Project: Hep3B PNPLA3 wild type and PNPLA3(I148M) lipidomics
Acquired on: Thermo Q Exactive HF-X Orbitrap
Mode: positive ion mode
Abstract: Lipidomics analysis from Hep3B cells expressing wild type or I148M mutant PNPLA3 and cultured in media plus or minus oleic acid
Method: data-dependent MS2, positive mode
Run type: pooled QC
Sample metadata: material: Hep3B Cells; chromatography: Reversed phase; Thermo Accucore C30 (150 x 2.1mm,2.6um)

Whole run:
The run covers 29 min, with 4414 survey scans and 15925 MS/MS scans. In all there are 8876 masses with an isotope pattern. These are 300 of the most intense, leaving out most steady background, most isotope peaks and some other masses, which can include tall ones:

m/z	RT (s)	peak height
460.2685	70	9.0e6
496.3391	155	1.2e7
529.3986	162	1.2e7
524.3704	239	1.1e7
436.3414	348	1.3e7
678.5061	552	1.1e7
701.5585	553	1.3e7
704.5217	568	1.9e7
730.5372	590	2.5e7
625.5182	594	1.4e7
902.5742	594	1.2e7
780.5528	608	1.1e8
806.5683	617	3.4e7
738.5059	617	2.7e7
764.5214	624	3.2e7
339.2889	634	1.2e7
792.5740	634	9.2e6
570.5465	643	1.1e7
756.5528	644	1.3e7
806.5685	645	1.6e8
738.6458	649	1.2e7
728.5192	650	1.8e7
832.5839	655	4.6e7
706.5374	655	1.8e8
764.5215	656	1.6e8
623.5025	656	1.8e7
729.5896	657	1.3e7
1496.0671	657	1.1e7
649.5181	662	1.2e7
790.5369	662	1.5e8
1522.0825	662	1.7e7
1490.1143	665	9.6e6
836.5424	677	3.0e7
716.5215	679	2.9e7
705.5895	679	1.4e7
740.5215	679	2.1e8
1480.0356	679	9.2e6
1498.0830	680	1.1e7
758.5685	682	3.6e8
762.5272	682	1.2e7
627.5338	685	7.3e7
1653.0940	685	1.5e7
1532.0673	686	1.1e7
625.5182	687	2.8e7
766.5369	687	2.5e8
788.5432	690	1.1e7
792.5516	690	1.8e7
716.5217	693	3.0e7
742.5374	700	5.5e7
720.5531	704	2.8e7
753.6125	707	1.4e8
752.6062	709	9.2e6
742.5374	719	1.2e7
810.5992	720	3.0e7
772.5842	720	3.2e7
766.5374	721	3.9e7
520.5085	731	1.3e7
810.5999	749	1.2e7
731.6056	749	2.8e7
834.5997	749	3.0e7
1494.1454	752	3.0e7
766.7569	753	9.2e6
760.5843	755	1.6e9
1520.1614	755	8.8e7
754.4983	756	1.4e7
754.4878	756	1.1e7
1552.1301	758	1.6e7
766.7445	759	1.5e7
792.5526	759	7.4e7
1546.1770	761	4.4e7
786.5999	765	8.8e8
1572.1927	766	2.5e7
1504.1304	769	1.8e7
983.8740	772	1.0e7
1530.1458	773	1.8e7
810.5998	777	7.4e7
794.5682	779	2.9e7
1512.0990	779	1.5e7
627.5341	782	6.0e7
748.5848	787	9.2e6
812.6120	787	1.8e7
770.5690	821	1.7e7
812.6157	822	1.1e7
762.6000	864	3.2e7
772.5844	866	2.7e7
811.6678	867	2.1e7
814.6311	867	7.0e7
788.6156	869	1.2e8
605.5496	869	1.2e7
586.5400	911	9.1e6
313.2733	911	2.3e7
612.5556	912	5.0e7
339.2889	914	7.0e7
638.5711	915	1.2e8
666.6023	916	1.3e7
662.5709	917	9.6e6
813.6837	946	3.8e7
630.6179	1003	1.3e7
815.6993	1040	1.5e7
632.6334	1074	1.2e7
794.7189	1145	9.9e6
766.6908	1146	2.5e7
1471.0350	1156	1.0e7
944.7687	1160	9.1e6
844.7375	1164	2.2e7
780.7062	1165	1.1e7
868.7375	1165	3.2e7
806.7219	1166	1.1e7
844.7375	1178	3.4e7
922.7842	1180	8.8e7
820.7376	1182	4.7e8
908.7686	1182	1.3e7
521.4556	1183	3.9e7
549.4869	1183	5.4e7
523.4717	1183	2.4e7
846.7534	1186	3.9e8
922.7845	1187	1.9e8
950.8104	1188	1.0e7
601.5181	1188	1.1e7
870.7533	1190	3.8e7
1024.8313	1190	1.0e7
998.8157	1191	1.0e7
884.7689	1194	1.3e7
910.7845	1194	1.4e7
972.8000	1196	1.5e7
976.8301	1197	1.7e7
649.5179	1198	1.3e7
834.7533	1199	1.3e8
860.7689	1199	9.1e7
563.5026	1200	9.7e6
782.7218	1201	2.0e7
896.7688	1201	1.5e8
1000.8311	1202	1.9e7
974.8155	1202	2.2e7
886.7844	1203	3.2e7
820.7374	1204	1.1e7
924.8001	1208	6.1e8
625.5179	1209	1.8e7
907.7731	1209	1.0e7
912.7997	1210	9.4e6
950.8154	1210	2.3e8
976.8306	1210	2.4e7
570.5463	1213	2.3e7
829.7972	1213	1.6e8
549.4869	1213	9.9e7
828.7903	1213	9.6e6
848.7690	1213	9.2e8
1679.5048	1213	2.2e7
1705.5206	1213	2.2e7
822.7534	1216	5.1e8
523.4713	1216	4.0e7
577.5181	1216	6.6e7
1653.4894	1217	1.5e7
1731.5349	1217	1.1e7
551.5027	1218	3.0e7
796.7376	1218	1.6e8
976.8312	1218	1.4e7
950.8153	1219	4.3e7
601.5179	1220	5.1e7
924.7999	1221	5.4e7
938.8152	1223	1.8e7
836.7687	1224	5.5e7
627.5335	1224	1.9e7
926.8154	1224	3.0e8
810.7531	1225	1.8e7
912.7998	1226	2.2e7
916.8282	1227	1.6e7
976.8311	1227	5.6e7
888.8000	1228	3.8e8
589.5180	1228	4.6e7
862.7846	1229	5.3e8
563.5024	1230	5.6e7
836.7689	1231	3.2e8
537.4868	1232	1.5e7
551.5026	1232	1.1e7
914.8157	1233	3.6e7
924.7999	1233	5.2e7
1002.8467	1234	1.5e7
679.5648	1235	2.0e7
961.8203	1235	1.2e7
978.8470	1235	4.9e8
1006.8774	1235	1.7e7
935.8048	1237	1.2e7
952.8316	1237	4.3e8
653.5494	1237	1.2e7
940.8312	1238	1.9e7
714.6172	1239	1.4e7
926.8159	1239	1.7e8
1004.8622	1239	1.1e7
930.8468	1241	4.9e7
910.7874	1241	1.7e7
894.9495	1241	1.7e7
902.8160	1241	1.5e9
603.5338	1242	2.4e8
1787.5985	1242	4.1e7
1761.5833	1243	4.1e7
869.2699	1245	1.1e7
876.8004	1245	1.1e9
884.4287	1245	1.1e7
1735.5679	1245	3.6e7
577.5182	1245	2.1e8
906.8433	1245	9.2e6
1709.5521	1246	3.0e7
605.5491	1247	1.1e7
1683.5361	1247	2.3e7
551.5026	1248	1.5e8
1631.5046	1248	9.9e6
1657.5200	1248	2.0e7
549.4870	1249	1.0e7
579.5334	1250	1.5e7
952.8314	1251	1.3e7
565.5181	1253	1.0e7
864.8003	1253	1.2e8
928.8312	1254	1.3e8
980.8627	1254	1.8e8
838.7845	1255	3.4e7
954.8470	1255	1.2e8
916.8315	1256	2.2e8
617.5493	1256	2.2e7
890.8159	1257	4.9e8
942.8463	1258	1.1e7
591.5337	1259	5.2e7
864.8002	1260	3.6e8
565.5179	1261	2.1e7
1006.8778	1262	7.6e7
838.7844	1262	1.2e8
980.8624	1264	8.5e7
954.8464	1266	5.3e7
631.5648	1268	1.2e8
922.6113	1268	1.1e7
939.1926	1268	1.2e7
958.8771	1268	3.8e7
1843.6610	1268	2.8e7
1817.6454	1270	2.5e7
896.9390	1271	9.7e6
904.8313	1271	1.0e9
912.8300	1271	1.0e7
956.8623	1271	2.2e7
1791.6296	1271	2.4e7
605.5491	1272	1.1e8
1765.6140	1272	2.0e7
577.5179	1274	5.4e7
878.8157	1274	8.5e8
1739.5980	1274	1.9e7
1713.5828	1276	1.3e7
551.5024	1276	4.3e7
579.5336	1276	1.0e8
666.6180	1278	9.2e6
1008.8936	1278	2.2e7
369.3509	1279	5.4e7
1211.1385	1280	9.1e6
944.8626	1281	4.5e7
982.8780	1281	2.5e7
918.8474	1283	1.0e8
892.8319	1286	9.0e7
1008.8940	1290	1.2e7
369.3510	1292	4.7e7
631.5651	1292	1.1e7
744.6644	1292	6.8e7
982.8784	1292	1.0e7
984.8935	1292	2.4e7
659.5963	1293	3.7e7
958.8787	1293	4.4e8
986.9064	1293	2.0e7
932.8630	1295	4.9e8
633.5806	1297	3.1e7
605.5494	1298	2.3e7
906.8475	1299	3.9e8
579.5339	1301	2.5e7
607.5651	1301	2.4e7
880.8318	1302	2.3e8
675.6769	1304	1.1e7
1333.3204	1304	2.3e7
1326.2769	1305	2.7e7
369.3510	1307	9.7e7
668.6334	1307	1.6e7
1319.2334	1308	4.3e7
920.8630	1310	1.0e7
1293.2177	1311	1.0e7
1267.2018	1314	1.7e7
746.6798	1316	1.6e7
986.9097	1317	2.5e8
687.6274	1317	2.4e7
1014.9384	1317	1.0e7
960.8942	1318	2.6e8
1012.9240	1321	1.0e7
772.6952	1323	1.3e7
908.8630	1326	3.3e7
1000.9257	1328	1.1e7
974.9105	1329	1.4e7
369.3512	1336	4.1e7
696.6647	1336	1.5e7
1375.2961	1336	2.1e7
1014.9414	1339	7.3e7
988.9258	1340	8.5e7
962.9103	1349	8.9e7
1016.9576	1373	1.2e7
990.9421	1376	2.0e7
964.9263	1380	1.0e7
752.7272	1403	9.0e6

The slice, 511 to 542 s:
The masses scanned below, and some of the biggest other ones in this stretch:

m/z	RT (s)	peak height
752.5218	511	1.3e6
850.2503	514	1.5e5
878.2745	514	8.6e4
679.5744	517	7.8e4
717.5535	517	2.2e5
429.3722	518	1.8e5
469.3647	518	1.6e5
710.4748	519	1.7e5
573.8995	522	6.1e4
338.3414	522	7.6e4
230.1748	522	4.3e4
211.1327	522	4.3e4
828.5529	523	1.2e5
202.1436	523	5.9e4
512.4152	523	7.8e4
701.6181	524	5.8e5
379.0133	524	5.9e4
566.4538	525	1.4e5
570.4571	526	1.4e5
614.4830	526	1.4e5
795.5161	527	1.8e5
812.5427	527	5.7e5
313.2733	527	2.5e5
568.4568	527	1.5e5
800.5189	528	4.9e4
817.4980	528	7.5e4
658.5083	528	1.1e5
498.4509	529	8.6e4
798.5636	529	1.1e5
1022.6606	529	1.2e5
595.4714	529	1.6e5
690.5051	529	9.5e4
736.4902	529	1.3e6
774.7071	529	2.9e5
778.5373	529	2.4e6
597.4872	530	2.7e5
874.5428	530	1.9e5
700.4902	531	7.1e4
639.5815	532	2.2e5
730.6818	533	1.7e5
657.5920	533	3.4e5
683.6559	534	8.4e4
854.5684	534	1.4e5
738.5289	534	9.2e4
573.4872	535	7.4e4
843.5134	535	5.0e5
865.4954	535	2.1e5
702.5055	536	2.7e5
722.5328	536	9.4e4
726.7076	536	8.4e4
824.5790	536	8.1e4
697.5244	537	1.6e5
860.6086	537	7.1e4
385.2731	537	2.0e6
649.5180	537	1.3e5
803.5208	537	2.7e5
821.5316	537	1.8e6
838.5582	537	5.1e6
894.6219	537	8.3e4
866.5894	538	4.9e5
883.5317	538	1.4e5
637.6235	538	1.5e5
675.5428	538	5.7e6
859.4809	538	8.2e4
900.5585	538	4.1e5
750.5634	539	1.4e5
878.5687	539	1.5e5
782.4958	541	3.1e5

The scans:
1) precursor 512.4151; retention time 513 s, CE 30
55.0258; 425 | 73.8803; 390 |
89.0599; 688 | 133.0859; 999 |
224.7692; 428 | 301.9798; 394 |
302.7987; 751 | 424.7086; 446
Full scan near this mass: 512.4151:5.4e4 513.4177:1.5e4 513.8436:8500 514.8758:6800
Tentative composition C26H58NO8+. Some main peaks are unassigned, so the spectrum may be mixed.

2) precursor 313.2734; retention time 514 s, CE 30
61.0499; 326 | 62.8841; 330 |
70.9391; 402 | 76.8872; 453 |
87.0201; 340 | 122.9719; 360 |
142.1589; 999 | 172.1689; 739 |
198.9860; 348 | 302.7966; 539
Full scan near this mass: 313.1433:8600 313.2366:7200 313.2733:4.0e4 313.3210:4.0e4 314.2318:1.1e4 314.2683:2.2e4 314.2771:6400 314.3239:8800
Tentative composition C19H37O3+. A better scan would help confirm this. Some main peaks are unassigned, so the spectrum may be mixed. The spectrum may be mixed.

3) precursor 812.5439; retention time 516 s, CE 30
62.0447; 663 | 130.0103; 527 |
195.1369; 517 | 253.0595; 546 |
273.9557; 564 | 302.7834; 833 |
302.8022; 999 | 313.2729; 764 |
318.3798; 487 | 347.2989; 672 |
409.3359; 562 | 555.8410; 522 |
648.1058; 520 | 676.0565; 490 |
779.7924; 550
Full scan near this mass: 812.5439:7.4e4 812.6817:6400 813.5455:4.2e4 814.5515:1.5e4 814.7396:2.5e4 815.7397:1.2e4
Tentative composition C44H79NO10P+. A better scan would help confirm this. Some main peaks are unassigned, so the spectrum may be mixed.

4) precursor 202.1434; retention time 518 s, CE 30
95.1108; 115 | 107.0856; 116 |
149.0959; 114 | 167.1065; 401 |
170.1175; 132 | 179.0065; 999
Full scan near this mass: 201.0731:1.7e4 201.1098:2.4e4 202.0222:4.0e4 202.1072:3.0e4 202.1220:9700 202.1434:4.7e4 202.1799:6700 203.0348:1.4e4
Likely formula C10H16O3 ([M+NH4]+, ion C10H20NO3+). The spectrum may be mixed.

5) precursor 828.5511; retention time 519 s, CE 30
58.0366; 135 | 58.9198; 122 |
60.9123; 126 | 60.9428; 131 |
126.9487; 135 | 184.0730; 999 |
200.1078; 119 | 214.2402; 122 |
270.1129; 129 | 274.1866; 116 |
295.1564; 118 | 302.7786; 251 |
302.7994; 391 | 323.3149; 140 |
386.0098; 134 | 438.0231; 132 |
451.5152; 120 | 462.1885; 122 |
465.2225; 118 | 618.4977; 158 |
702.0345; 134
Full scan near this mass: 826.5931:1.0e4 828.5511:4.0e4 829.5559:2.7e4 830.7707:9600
Fragments are those of a phosphatidylcholine. Mass fits PC 40:9, C48H78NO8P, as [M+H]+.
Peaks:
  184.0730 C5H15NO4P+
  200.1078 C13H14NO+
  270.1129 C16H16NO3+
  295.1564 C19H21NO2+•

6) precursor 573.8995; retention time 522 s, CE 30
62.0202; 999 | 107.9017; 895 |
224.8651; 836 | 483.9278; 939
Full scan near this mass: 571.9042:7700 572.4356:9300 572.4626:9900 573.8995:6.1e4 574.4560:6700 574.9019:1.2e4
Likely inorganic or metal-containing ion.

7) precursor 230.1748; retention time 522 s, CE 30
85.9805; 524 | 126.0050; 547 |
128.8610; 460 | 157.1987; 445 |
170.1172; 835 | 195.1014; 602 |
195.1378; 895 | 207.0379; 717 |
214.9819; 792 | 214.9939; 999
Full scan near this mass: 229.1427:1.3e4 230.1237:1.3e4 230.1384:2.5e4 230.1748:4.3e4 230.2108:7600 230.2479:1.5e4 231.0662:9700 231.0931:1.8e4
Tentative composition C12H24NO3+. Some main peaks are unassigned, so the spectrum may be mixed. The spectrum may be mixed.

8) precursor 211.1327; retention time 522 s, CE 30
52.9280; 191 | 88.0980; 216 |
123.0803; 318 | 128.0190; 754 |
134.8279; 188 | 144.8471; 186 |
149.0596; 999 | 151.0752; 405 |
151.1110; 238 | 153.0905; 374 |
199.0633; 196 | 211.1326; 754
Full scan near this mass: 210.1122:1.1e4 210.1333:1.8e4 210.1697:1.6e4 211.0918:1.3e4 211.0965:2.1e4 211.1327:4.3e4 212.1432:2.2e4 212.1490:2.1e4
Tentative composition C12H19O3+.
Peaks:
  123.0803 C8H11O+
  149.0596 C9H9O2+
  151.0752 C9H11O2+
  153.0905 C9H13O2+
  211.1326 C12H19O3+ (precursor)

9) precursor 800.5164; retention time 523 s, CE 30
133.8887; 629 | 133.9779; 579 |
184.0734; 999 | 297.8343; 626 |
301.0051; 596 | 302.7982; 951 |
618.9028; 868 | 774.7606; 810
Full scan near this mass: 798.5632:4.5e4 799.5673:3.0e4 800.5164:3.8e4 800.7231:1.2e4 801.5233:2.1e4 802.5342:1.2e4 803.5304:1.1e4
Composition C44H76NNaO8P+; not identified further. This ion alone may not settle the call. Some main peaks are unassigned, so the spectrum may be mixed.

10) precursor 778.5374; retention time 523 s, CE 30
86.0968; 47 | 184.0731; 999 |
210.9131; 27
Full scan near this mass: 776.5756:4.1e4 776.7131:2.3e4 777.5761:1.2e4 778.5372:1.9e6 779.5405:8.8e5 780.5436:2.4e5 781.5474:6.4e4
Fragments are those of a phosphatidylcholine. Mass fits PC 36:6, C44H76NO8P, as [M+H]+.
Peaks:
  86.0968 C5H12N+
  184.0731 C5H15NO4P+

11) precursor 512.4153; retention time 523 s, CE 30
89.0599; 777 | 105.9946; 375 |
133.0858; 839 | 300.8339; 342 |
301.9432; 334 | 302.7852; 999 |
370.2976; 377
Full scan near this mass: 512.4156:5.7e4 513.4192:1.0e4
Tentative composition C26H58NO8+. Some main peaks are unassigned, so the spectrum may be mixed.

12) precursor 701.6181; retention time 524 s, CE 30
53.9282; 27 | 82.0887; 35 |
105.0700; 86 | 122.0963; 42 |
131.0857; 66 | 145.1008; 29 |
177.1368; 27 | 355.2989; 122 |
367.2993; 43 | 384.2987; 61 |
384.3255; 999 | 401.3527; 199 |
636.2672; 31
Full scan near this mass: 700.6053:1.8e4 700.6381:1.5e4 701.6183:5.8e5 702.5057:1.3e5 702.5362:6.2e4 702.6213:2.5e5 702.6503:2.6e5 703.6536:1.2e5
Tentative composition C44H81N2O4+.

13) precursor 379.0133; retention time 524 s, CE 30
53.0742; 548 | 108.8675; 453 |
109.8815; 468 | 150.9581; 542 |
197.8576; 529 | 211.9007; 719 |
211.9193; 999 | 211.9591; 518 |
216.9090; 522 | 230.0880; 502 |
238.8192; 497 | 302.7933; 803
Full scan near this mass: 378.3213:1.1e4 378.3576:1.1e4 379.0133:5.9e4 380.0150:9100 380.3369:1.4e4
Likely inorganic or metal-containing ion.

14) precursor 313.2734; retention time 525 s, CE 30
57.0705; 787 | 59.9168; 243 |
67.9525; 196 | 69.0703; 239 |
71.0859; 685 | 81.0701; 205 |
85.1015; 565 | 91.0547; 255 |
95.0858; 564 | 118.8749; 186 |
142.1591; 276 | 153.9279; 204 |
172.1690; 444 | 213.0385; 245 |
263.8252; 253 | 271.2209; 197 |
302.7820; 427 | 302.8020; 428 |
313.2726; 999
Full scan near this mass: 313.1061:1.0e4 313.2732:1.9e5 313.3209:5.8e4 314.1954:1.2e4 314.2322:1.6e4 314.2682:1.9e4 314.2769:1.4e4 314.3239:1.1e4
Likely formula C19H36O3 ([M+H]+, ion C19H37O3+).
Peaks:
  57.0705 C4H9+
  69.0703 C5H9+
  71.0859 C5H11+
  81.0701 C6H9+
  85.1015 C6H13+
  91.0547 C7H7+
  95.0858 C7H11+
  313.2726 C19H37O3+ (precursor)

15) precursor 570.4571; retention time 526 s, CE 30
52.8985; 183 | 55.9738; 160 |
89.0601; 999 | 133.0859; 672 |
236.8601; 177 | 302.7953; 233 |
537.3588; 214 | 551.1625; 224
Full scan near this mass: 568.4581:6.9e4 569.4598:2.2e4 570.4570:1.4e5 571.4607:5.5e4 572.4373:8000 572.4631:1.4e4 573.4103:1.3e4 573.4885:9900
No annotation.

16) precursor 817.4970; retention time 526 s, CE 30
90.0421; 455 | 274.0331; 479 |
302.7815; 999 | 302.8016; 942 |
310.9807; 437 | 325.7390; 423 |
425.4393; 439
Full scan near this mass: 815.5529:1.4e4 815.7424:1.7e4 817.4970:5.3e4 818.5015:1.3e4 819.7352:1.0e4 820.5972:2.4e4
Tentative composition C44H75NaO10P+. This ion alone may not settle the call. Some main peaks are unassigned, so the spectrum may be mixed.

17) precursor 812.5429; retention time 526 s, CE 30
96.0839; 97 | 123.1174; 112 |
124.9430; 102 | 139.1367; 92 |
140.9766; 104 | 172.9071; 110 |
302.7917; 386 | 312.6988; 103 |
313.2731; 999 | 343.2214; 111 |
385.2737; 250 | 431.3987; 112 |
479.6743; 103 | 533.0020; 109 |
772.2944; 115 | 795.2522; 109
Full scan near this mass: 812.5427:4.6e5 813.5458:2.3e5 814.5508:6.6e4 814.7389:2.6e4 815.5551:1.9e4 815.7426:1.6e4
Tentative composition C44H79NO10P+.

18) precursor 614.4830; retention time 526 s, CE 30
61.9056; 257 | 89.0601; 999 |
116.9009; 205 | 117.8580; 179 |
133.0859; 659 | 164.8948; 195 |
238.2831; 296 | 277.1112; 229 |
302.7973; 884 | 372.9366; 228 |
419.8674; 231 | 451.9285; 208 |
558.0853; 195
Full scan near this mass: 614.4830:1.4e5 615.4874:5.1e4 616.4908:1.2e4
Tentative composition C31H68NO10+. A better scan would help confirm this. Some main peaks are unassigned, so the spectrum may be mixed.

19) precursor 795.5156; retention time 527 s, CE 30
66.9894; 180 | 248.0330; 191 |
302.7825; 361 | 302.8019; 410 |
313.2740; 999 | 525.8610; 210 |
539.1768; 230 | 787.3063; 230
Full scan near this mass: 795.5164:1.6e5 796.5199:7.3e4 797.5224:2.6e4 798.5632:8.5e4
Tentative composition C44H76O10P+. This ion alone may not settle the call. Some main peaks are unassigned, so the spectrum may be mixed.

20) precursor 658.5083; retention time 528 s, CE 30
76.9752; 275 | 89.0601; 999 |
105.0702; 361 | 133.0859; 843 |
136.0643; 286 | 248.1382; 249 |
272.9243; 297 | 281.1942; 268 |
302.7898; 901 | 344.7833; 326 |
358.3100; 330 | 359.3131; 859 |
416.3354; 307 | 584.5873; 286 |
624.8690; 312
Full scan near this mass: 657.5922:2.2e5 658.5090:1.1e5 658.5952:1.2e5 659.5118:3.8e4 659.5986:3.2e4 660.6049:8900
Unknown. The spectrum may be mixed.

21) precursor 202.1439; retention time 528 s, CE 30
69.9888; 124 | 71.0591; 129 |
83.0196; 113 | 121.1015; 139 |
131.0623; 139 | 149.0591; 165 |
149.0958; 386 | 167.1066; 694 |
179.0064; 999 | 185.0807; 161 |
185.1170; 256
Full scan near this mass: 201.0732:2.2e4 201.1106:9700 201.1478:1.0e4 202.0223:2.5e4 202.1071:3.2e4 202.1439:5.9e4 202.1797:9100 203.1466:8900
Likely formula C10H16O3 ([M+NH4]+, ion C10H20NO3+). The spectrum may be mixed.

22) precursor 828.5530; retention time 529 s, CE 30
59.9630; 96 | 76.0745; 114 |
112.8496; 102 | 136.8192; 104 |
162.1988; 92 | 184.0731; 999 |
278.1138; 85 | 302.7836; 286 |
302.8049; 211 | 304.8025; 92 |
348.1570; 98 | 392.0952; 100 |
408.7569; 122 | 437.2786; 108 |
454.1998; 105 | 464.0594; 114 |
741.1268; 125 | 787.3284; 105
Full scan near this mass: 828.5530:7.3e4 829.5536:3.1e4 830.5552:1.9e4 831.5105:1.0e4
Level 3: PC 40:9 | C48H78NO8P | [M+H]+.
Peaks:
  184.0731 C5H15NO4P+
  348.1570 C15H27NO6P+
  454.1998 C22H33NO7P+

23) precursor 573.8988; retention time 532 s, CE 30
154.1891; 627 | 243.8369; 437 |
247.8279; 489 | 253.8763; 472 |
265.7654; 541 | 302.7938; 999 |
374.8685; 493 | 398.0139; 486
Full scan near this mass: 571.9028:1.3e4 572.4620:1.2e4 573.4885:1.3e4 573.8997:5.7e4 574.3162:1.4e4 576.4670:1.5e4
Likely inorganic or metal-containing ion.

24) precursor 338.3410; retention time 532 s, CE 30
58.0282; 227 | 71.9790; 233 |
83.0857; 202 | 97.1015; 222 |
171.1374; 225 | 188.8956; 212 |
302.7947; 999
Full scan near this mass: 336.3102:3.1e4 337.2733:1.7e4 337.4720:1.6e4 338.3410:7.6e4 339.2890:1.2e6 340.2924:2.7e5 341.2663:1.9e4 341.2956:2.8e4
No confident match or formula.

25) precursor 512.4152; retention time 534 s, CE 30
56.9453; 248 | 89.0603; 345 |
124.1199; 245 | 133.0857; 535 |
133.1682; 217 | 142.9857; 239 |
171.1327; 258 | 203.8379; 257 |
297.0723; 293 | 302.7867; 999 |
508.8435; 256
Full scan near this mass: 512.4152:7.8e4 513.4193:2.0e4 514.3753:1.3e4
Tentative composition C26H58NO8+. Some main peaks are unassigned, so the spectrum may be mixed.

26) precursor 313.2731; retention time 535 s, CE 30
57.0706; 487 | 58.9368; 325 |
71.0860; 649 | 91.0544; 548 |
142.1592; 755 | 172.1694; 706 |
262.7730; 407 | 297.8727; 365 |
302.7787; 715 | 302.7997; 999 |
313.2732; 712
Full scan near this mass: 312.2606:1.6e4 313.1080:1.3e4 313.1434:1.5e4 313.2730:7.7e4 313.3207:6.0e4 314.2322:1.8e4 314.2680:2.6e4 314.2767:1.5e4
Appears at about the same time as scan 19, which has this ion among its fragments, so it may be a piece broken off in the ion source. Going by this scan only: Tentative composition C19H37O3+. A better scan would help confirm this. Some main peaks are unassigned, so the spectrum may be mixed. The spectrum may be mixed.

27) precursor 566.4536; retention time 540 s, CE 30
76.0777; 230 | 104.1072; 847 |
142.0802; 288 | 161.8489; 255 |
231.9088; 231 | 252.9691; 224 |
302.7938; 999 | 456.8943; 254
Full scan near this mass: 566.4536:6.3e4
Tentative composition C30H65NO6P+. Some main peaks are unassigned, so the spectrum may be mixed.

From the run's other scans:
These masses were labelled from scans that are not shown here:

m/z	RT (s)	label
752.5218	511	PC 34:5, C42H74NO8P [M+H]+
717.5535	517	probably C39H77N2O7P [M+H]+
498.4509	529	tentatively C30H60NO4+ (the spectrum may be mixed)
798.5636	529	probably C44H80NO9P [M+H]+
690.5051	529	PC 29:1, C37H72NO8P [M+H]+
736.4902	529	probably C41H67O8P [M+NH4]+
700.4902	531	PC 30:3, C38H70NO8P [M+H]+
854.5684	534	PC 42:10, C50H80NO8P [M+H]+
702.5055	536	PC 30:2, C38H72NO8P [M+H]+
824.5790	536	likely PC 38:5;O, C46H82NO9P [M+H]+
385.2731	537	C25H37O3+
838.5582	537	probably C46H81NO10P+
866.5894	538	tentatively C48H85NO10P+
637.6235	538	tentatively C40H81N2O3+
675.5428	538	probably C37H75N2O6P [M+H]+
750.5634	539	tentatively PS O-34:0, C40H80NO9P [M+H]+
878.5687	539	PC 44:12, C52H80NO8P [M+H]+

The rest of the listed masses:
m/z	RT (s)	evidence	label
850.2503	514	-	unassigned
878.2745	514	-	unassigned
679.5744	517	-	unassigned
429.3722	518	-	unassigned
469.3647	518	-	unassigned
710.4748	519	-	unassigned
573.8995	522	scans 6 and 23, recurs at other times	probably an inorganic or metal-containing ion (perhaps background, or a peak's tail)
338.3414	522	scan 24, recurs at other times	unassigned (perhaps background, or a peak's tail)
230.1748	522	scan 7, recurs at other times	tentatively C12H24NO3+ (the spectrum may be mixed) (perhaps background, or a peak's tail)
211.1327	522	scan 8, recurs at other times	tentatively C12H19O3+ (perhaps background, or a peak's tail)
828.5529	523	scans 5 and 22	PC 40:9, C48H78NO8P [M+H]+
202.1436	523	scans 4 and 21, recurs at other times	probably C10H16O3 [M+NH4]+ (the spectrum may be mixed) (perhaps background, or a peak's tail)
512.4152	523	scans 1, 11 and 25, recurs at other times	tentatively C26H58NO8+ (the spectrum may be mixed) (perhaps background, or a peak's tail)
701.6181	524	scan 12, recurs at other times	tentatively C44H81N2O4+ (perhaps background, or a peak's tail)
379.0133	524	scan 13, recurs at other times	probably an inorganic or metal-containing ion (perhaps background, or a peak's tail)
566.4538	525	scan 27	tentatively C30H65NO6P+ (the spectrum may be mixed)
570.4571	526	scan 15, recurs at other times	unassigned (perhaps background, or a peak's tail)
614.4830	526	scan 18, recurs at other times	tentatively C31H68NO10+ (the spectrum may be mixed) (perhaps background, or a peak's tail)
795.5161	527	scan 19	tentatively C44H76O10P+ (the spectrum may be mixed)
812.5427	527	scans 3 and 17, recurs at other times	tentatively C44H79NO10P+ (the spectrum may be mixed) (perhaps background, or a peak's tail)
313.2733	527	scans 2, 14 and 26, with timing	C19H37O3+, probably an in-source fragment of the molecule that gives 795.5161 (tentatively C44H76O10P+)
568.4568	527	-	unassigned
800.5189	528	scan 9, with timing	probably [M+Na]+ of the molecule that gives 778.5373 (PC 36:6)
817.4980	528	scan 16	tentatively C44H75NaO10P+ (the spectrum may be mixed)
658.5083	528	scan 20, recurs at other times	unassigned (perhaps background, or a peak's tail)
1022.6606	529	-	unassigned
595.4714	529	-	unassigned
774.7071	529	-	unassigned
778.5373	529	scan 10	PC 36:6, C44H76NO8P [M+H]+
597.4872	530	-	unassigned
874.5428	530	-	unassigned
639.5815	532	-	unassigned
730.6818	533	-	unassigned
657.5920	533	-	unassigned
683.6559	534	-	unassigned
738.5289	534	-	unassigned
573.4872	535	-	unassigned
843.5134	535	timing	probably [M+Na]+ of the molecule that gives 838.5582 (C46H77O10P)
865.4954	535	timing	probably [M+2Na-H]+ of the molecule that gives 838.5582 (C46H77O10P)
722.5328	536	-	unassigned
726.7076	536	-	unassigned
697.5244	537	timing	probably [M+Na]+ of the molecule that gives 675.5428 (C37H75N2O6P)
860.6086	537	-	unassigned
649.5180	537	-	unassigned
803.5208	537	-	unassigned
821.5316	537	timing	probably [M+H]+ of the molecule that gives 838.5582 (C46H77O10P)
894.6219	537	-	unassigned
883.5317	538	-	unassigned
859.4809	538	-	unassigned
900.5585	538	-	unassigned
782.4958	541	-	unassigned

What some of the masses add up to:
- At 529 s, 2 masses probably come from one molecule, PC 36:6 (C44H76NO8P): 778.5373 [M+H]+ and 800.5189 [M+Na]+.
- At 537 s, 4 masses probably come from one molecule, C46H77O10P: 838.5582 [M+NH4]+, 821.5316 [M+H]+, 843.5134 [M+Na]+ and 865.4954 [M+2Na-H]+.
- At 538 s, 2 masses probably come from one molecule, C37H75N2O6P: 675.5428 [M+H]+ and 697.5244 [M+Na]+.